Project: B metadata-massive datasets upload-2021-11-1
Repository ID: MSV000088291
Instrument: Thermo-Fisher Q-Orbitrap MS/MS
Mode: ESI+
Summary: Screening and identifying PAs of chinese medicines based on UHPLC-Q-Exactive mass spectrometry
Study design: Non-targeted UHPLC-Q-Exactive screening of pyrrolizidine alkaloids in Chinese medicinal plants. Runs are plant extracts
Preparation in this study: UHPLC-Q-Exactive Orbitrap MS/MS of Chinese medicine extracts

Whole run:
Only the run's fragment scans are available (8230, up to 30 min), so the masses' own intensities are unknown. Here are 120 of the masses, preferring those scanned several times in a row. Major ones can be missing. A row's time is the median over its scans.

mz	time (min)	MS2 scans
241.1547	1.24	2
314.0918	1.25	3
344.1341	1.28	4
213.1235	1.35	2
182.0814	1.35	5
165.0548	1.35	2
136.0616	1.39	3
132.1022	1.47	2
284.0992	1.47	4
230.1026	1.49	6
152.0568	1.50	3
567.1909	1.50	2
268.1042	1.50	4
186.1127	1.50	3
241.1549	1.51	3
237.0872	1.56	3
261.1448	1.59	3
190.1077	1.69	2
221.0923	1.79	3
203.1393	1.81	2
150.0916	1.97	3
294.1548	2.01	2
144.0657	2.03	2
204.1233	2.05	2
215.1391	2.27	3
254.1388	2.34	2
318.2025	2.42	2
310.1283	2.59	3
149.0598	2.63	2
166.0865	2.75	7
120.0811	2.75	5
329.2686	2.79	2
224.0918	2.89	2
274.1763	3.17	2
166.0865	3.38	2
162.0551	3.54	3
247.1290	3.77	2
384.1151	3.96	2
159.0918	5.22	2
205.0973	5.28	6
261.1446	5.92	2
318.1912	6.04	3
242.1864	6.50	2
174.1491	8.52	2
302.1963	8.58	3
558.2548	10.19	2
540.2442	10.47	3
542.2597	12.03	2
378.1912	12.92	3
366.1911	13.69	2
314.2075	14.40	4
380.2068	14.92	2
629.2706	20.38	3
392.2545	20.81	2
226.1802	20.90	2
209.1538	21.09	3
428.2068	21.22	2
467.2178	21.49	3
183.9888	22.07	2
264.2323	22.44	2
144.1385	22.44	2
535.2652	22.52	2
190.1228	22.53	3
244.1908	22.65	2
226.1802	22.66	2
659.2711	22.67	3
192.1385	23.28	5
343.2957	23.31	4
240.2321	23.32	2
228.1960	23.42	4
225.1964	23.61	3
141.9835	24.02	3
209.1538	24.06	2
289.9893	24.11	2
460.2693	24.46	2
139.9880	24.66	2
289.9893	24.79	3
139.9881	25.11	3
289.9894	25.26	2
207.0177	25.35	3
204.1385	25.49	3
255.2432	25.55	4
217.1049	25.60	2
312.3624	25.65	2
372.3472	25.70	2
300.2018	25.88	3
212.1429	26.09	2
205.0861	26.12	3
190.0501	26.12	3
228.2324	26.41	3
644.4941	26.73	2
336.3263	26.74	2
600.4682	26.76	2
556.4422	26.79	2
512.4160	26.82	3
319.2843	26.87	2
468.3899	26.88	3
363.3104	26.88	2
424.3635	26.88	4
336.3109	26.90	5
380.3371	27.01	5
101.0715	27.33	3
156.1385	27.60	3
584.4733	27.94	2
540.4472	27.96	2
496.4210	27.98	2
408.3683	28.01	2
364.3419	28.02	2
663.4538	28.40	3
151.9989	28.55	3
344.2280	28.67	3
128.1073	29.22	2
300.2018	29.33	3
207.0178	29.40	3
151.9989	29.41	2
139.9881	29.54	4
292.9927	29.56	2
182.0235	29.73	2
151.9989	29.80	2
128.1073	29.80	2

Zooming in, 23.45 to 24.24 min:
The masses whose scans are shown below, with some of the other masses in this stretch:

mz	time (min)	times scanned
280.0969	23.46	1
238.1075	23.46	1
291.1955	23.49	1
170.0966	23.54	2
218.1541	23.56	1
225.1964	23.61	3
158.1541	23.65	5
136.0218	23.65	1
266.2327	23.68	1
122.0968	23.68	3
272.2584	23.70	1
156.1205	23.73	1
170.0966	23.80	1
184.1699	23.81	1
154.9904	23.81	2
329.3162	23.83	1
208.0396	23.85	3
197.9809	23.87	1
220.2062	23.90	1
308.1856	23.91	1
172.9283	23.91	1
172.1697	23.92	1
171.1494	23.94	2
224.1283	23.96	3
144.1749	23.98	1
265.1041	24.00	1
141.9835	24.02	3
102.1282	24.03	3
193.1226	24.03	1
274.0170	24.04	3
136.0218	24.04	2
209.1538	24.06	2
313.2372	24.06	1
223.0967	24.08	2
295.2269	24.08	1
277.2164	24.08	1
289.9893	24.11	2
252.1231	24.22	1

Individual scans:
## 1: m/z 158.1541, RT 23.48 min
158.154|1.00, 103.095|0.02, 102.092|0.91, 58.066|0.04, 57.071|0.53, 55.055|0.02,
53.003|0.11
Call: C9H20NO+; most likely C9H19NO as [M+H]+. No structure assigned. Confidence 0.96.
Peaks: m/z 158.154 precursor; m/z 102.092 C5H12NO+ (C4H8 lost); m/z 58.066 C3H8N+ (C6H12O lost); m/z 57.071 C4H9+ (C5H11NO lost)

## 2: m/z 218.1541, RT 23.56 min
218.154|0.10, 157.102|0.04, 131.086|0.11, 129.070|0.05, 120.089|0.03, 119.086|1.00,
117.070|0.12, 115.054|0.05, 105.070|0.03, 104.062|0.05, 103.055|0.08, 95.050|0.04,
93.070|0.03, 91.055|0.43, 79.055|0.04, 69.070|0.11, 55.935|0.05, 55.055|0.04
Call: Composition C14H20NO+; not identified further. Confidence 0.99.
Peaks: m/z 218.154 precursor; m/z 131.086 C10H11+ (C4H9NO lost); m/z 129.070 C10H9+ (C4H11NO lost); m/z 119.086 C9H11+ (C5H9NO lost); m/z 117.070 C9H9+ (C5H11NO lost); m/z 115.054 C9H7+ (C5H13NO lost); m/z 103.055 C8H7+ (C6H13NO lost); m/z 91.055 C7H7+ (C7H13NO lost); m/z 79.055 C6H7+ (C8H13NO lost); m/z 69.070 C5H9+ (C9H11NO lost)

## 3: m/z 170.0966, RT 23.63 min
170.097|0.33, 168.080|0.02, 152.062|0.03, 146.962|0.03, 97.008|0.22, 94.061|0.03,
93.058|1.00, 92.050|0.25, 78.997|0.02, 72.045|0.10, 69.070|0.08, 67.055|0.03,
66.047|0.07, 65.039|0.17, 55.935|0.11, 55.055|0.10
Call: Composition C12H12N+; not identified further. Confidence 1.00. Class: Benzene and substituted derivatives.
Peaks: m/z 170.097 precursor; m/z 93.058 C6H7N+•; m/z 92.050 C6H6N+ (C6H6 lost); m/z 65.039 C5H5+ (C7H7N lost); m/z 55.055 C4H7+ (C8H5N lost)

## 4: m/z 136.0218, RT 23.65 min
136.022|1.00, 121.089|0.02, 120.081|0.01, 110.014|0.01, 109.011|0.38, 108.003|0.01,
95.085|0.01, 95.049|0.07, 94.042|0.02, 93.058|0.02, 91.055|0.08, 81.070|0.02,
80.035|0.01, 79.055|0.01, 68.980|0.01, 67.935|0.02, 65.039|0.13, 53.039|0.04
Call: Composition C7H6NS+; not identified further. Confidence 1.00. Class: Benzothiazoles.
Peaks: m/z 136.022 precursor; m/z 109.011 C6H5S+ (HCN lost); m/z 65.039 C5H5+ (C2HNS lost)

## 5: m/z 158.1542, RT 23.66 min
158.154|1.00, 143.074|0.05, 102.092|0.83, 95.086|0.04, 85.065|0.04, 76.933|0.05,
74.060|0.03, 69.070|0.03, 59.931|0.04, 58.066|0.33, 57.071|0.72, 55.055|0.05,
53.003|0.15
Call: C9H20NO+; most likely C9H19NO as [M+H]+. No structure assigned. Confidence 0.92.
Peaks: m/z 158.154 precursor; m/z 102.092 C5H12NO+ (C4H8 lost); m/z 95.086 C7H11+; m/z 85.065 C5H9O+ (C4H11N lost); m/z 69.070 C5H9+ (C4H11NO lost); m/z 58.066 C3H8N+ (C6H12O lost); m/z 57.071 C4H9+ (C5H11NO lost); m/z 55.055 C4H7+ (C5H13NO lost)

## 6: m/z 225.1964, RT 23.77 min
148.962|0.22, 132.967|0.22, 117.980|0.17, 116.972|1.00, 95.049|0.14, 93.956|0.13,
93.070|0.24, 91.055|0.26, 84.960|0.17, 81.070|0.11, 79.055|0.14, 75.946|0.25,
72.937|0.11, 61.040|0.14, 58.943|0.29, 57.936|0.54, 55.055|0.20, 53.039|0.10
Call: Composition C13H25N2O+; not identified further. Much of the strong signal is not assigned to this ion.

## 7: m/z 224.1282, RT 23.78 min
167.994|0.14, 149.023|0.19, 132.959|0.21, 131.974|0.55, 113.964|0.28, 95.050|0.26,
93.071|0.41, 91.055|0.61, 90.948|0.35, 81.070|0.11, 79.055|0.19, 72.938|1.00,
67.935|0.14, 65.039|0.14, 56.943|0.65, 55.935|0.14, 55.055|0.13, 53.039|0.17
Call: Composition C12H18NO3+; not identified further. Much of the strong signal is not assigned to this ion.

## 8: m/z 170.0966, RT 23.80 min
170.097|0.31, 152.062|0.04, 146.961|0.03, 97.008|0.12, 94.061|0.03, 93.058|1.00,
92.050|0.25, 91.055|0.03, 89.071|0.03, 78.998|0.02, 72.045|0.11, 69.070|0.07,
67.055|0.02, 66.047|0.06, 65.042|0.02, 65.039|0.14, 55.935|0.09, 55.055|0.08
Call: Composition C12H12N+; not identified further. Confidence 1.00. Class: Benzene and substituted derivatives.
Peaks: m/z 170.097 precursor; m/z 93.058 C6H7N+•; m/z 92.050 C6H6N+ (C6H6 lost); m/z 65.039 C5H5+ (C7H7N lost); m/z 55.055 C4H7+ (C8H5N lost)

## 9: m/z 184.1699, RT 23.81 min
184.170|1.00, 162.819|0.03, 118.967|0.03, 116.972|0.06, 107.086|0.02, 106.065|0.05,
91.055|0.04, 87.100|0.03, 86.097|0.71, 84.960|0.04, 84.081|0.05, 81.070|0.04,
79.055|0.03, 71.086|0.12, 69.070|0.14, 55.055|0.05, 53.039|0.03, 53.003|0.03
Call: C11H22NO+; most likely C11H21NO as [M+H]+. No structure assigned. Confidence 0.89.
Peaks: m/z 184.170 precursor; m/z 91.055 C7H7+; m/z 86.097 C5H12N+ (C6H10O lost); m/z 84.081 C5H10N+ (C6H12O lost); m/z 81.070 C6H9+ (C5H13NO lost); m/z 71.086 C5H11+ (C6H11NO lost); m/z 69.070 C5H9+ (C6H13NO lost); m/z 55.055 C4H7+ (C7H15NO lost)

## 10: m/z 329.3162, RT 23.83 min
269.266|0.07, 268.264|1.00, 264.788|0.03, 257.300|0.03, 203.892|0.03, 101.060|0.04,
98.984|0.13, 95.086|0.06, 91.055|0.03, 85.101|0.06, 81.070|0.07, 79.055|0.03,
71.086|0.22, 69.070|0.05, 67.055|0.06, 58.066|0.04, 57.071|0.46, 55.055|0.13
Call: [M+H]+ of C19H40N2O2; probably N,N-dimethyl-3-(tetradecanoylamino)propan-1-amine oxide, CCCCCCCCCCCCCC(=O)NCCC[N+](C)(C)[O-] or a near isomer. Confidence 0.76. Class: Fatty Acyls.
Peaks: m/z 268.264 C17H34NO+ (C2H7NO lost); m/z 101.060 C5H9O2+; m/z 95.086 C7H11+; m/z 85.101 C6H13+; m/z 81.070 C6H9+; m/z 71.086 C5H11+; m/z 69.070 C5H9+; m/z 67.055 C5H7+; m/z 58.066 C3H8N+; m/z 57.071 C4H9+; m/z 55.055 C4H7+

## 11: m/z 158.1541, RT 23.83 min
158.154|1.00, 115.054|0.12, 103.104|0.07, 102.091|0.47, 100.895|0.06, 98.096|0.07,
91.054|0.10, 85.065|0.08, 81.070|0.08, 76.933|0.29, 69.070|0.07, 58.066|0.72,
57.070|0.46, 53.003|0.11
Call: Tentatively 2,2,6,6-Tetramethyl-4-piperidinol, CC1(C)CC(O)CC(C)(C)N1 (C9H19NO, [M+H]+). Confidence 0.51.
Peaks: m/z 158.154 precursor; m/z 102.091 C5H12NO+ (C4H8 lost); m/z 98.096 C6H12N+ (C3H8O lost); m/z 85.065 C5H9O+ (C4H11N lost); m/z 81.070 C6H9+; m/z 69.070 C5H9+ (C4H11NO lost); m/z 58.066 C3H8N+ (C6H12O lost); m/z 57.070 C4H9+ (C5H11NO lost)
Structure candidates for C9H19NO [M+H]+, most likely first: 51% 2,2,6,6-Tetramethyl-4-piperidinol, CC1(C)CC(O)CC(C)(C)N1; 49% not listed

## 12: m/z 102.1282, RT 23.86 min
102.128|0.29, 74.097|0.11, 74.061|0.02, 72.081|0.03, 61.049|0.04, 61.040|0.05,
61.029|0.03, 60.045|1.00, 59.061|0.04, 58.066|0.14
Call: Composition C6H16N+; not identified further. Much of the strong signal is not assigned to this ion.

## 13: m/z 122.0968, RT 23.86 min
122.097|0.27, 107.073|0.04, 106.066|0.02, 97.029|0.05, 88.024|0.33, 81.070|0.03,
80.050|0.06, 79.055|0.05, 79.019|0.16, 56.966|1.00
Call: Composition C8H12N+; not identified further. A better scan would help confirm this. Much of the strong signal is not assigned to this ion.

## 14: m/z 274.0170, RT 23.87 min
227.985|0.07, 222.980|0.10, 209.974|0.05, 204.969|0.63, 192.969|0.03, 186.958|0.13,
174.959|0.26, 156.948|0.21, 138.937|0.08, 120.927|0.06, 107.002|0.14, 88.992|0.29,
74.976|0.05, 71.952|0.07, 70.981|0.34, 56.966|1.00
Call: Likely inorganic or metal-containing ion. Confidence 0.80.

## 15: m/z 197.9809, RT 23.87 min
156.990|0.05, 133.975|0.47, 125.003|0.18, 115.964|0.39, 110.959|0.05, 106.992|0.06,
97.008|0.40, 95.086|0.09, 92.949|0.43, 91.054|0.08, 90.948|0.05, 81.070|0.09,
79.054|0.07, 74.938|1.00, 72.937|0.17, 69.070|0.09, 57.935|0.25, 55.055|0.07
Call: Likely inorganic or metal-containing ion. Confidence 0.80.

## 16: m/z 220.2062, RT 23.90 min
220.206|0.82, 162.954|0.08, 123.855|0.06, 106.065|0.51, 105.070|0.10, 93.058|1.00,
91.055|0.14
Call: Composition C15H26N+; not identified further. Confidence 0.97. Class: Pyridines and derivatives.
Peaks: m/z 220.206 precursor; m/z 106.065 C7H8N+ (C8H18 lost); m/z 105.070 C8H9+ (C7H17N lost); m/z 93.058 C6H7N+•; m/z 91.055 C7H7+ (C8H19N lost)

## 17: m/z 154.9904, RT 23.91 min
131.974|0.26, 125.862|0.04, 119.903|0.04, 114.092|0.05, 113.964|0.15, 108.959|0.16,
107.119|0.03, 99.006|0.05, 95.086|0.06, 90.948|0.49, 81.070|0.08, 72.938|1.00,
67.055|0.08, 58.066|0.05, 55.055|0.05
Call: Probably not a sample metabolite as such: iron adduct ion, FeC4H7N2O+. Confidence 0.95.

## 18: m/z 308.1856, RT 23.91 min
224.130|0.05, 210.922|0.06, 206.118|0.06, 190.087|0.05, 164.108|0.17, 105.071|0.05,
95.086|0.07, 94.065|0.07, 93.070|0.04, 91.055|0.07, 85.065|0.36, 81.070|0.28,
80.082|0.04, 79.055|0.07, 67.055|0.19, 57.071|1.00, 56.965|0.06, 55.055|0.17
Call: Composition C17H26NO4+; not identified further. Confidence 1.00.
Peaks: m/z 206.118 C12H16NO2+ (C5H10O2 lost); m/z 190.087 C11H12NO2+ (C6H14O2 lost); m/z 164.108 C10H14NO+ (C7H12O3 lost); m/z 105.071 C8H9+; m/z 95.086 C7H11+; m/z 94.065 C6H8N+; m/z 93.070 C7H9+; m/z 91.055 C7H7+; m/z 85.065 C5H9O+; m/z 81.070 C6H9+; m/z 79.055 C6H7+; m/z 67.055 C5H7+; m/z 57.071 C4H9+; m/z 55.055 C4H7+

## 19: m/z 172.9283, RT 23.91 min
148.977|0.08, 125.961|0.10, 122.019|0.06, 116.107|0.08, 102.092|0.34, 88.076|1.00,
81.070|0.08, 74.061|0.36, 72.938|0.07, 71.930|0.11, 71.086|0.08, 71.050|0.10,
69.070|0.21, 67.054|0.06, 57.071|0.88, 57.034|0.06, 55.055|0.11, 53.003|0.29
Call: Unassigned.

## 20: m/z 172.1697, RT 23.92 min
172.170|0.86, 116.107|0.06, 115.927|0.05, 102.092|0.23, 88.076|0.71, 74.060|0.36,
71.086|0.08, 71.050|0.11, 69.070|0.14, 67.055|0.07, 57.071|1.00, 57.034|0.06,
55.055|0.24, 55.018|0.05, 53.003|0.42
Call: Likely Decanamide, CCCCCCCCCC(N)=O (C10H21NO, [M+H]+). Confidence 0.70. Class: Fatty Acyls.
Peaks: m/z 172.170 precursor; m/z 116.107 C6H14NO+ (piece *CCCCCC(N)=O); m/z 102.092 C5H12NO+ (piece *CCCCC(N)=O); m/z 88.076 C4H10NO+ (piece *CCCC(N)=O); m/z 74.060 C3H8NO+ (C7H14 lost); m/z 71.086 C5H11+ (piece *CCCCC); m/z 71.050 C4H7O+ (C6H15N lost); m/z 69.070 C5H9+ (C5H13NO lost); m/z 67.055 C5H7+; m/z 57.071 C4H9+ (piece *CCCC); m/z 57.034 C3H5O+ (C7H17N lost); m/z 55.055 C4H7+ (C6H15NO lost); m/z 55.018 C3H3O+
Structure candidates for C10H21NO [M+H]+, most likely first: 70% Decanamide, CCCCCCCCCC(N)=O; 30% not listed

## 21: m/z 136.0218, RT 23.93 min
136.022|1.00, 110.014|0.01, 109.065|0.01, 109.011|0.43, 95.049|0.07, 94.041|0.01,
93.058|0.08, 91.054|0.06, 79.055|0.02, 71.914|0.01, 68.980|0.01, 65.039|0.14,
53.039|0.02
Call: Composition C7H6NS+; not identified further. Confidence 1.00. Class: Benzothiazoles.
Peaks: m/z 136.022 precursor; m/z 109.011 C6H5S+ (HCN lost); m/z 65.039 C5H5+ (C2HNS lost)

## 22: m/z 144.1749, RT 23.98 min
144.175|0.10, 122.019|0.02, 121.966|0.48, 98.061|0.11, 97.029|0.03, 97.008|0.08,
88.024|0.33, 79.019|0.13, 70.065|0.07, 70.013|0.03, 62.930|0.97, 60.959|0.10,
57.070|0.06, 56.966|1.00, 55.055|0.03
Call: Tentative composition C9H22N+. This spectrum alone may not be enough to confirm it. Much of the strong signal is not assigned to this ion.

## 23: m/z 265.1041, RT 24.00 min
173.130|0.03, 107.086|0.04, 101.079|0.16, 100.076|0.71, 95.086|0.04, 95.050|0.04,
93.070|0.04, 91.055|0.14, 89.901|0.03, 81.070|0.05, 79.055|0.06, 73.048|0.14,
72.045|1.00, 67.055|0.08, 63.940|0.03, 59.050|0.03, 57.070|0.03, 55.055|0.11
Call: Fragments with one fitting formula: 100.076 C5H10NO+, 91.055 C7H7+, 81.070 C6H9+, 79.055 C6H7+, 67.055 C5H7+, 55.055 C4H7+.

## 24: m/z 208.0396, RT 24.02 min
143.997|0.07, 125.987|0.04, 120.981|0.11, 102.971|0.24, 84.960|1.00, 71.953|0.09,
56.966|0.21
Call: Likely inorganic or metal-containing ion. Confidence 0.80.

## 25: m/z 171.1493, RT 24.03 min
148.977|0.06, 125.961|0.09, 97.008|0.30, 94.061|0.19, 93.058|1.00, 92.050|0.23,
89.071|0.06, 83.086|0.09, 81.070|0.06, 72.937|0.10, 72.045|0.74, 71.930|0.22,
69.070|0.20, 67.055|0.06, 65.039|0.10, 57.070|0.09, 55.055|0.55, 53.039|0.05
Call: C9H19N2O+; most likely C9H18N2O as [M+H]+. No structure assigned. Confidence 0.92.
Peaks: m/z 93.058 C6H7N+•; m/z 92.050 C6H6N+; m/z 89.071 C3H9N2O+ (C6H10 lost); m/z 83.086 C6H11+ (C3H8N2O lost); m/z 81.070 C6H9+ (C3H10N2O lost); m/z 72.045 C3H6NO+ (C6H13N lost); m/z 69.070 C5H9+ (C4H10N2O lost); m/z 67.055 C5H7+ (C4H12N2O lost); m/z 65.039 C5H5+; m/z 57.070 C4H9+ (C5H10N2O lost); m/z 55.055 C4H7+ (C5H12N2O lost); m/z 53.039 C4H5+ (C5H14N2O lost)
Structure candidates for C9H18N2O [M+H]+, most likely first: 46% 3-Cyclohexyl-1,1-dimethylurea, CN(C)C(=O)NC1CCCCC1; 54% not listed

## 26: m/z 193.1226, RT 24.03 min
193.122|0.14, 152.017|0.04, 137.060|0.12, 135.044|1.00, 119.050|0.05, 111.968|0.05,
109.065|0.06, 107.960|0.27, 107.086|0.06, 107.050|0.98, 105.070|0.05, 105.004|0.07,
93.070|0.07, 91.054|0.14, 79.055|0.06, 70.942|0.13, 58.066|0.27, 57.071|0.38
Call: C12H17O2+; most likely C12H16O2 as [M+H]+. No structure assigned. Confidence 0.74.
Peaks: m/z 193.122 precursor; m/z 137.060 C8H9O2+ (C4H8 lost); m/z 135.044 C8H7O2+ (C4H10 lost); m/z 119.050 C8H7O+ (C4H10O lost); m/z 109.065 C7H9O+ (C5H8O lost); m/z 107.086 C8H11+ (C4H6O2 lost); m/z 107.050 C7H7O+ (C5H10O lost); m/z 105.070 C8H9+ (C4H8O2 lost); m/z 93.070 C7H9+ (C5H8O2 lost); m/z 91.054 C7H7+ (C5H10O2 lost); m/z 79.055 C6H7+ (C6H10O2 lost); m/z 57.071 C4H9+ (C8H8O2 lost)

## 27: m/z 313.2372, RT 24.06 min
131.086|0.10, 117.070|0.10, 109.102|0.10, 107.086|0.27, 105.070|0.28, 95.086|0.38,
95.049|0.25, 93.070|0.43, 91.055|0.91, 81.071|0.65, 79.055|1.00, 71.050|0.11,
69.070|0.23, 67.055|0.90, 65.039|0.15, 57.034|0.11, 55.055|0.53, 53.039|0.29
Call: Composition C18H33O4+; not identified further. Confidence 1.00.
Peaks: m/z 131.086 C10H11+; m/z 117.070 C9H9+; m/z 109.102 C8H13+; m/z 107.086 C8H11+; m/z 105.070 C8H9+; m/z 95.086 C7H11+; m/z 95.049 C6H7O+; m/z 93.070 C7H9+; m/z 91.055 C7H7+; m/z 81.071 C6H9+; m/z 79.055 C6H7+; m/z 71.050 C4H7O+; m/z 69.070 C5H9+; m/z 67.055 C5H7+; m/z 65.039 C5H5+; m/z 57.034 C3H5O+; m/z 55.055 C4H7+; m/z 53.039 C4H5+

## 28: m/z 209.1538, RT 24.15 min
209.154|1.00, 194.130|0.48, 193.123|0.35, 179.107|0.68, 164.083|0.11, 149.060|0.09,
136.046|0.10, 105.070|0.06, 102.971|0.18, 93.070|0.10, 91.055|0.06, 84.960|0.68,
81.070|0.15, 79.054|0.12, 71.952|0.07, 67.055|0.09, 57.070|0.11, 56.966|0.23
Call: Composition C13H21O2+; not identified further. Confidence 0.97.
Peaks: m/z 209.154 precursor; m/z 194.130 C12H18O2+•; m/z 193.123 C12H17O2+ (CH4 lost); m/z 179.107 C11H15O2+ (C2H6 lost); m/z 105.070 C8H9+ (C5H12O2 lost); m/z 93.070 C7H9+ (C6H12O2 lost); m/z 91.055 C7H7+ (C6H14O2 lost); m/z 81.070 C6H9+ (C7H12O2 lost); m/z 79.054 C6H7+ (C7H14O2 lost); m/z 67.055 C5H7+ (C8H14O2 lost); m/z 57.070 C4H9+ (C9H12O2 lost)

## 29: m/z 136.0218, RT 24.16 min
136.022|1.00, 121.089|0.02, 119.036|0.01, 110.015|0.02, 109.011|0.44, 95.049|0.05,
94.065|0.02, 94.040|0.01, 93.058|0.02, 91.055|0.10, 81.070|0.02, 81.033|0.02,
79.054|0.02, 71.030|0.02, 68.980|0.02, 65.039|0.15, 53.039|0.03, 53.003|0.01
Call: Composition C7H6NS+; not identified further. Confidence 1.00. Class: Benzothiazoles.
Peaks: m/z 136.022 precursor; m/z 109.011 C6H5S+ (HCN lost); m/z 65.039 C5H5+ (C2HNS lost)

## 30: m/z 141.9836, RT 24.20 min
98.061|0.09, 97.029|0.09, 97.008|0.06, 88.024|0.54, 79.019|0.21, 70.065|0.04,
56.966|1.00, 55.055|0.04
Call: Fragments with one fitting formula: 79.019 C5H3O+.

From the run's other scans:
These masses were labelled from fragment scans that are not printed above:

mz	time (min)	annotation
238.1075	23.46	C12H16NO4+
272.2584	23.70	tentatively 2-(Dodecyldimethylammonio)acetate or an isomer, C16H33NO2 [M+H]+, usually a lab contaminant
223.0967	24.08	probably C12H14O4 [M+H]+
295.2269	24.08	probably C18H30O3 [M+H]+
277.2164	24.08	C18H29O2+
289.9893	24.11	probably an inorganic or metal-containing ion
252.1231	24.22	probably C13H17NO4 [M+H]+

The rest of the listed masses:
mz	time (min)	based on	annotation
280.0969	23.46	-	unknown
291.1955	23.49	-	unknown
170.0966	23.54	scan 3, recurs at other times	C12H12N+ (perhaps background, or a peak's tail)
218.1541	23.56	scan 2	C14H20NO+
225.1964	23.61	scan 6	probably C13H25N2O+ (the spectrum may be mixed)
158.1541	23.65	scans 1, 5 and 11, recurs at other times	tentatively 2,2,6,6-Tetramethyl-4-piperidinol, C9H19NO [M+H]+, usually a lab contaminant (perhaps background, or a peak's tail)
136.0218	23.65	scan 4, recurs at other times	C7H6NS+ (perhaps background, or a peak's tail)
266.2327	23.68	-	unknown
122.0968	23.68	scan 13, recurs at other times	probably C8H12N+ (the spectrum may be mixed) (perhaps background, or a peak's tail)
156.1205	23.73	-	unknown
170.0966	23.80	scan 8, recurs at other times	C12H12N+ (perhaps background, or a peak's tail)
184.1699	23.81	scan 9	probably C11H21NO [M+H]+
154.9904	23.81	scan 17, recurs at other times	probably an iron adduct ion (perhaps background, or a peak's tail)
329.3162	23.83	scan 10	likely N,N-dimethyl-3-(tetradecanoylamino)propan-1-amine oxide or an isomer, C19H40N2O2 [M+H]+, usually a lab contaminant
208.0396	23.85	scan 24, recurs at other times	probably an inorganic or metal-containing ion (perhaps background, or a peak's tail)
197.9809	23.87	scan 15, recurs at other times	probably an inorganic or metal-containing ion (perhaps background, or a peak's tail)
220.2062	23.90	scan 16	C15H26N+
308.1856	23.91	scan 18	C17H26NO4+
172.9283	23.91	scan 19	unknown
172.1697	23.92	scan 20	likely Decanamide, C10H21NO [M+H]+
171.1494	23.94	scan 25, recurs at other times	probably C9H18N2O [M+H]+ (perhaps background, or a peak's tail)
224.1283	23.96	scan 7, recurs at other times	probably C12H18NO3+ (the spectrum may be mixed) (perhaps background, or a peak's tail)
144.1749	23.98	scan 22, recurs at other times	tentatively C9H22N+ (the spectrum may be mixed) (perhaps background, or a peak's tail)
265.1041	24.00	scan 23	unknown
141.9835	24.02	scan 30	unknown
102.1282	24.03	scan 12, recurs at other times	probably C6H16N+ (the spectrum may be mixed) (perhaps background, or a peak's tail)
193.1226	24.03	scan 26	probably C12H16O2 [M+H]+
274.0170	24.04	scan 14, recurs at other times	probably an inorganic or metal-containing ion (perhaps background, or a peak's tail)
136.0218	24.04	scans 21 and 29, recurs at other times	C7H6NS+ (perhaps background, or a peak's tail)
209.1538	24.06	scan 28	C13H21O2+
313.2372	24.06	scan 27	C18H33O4+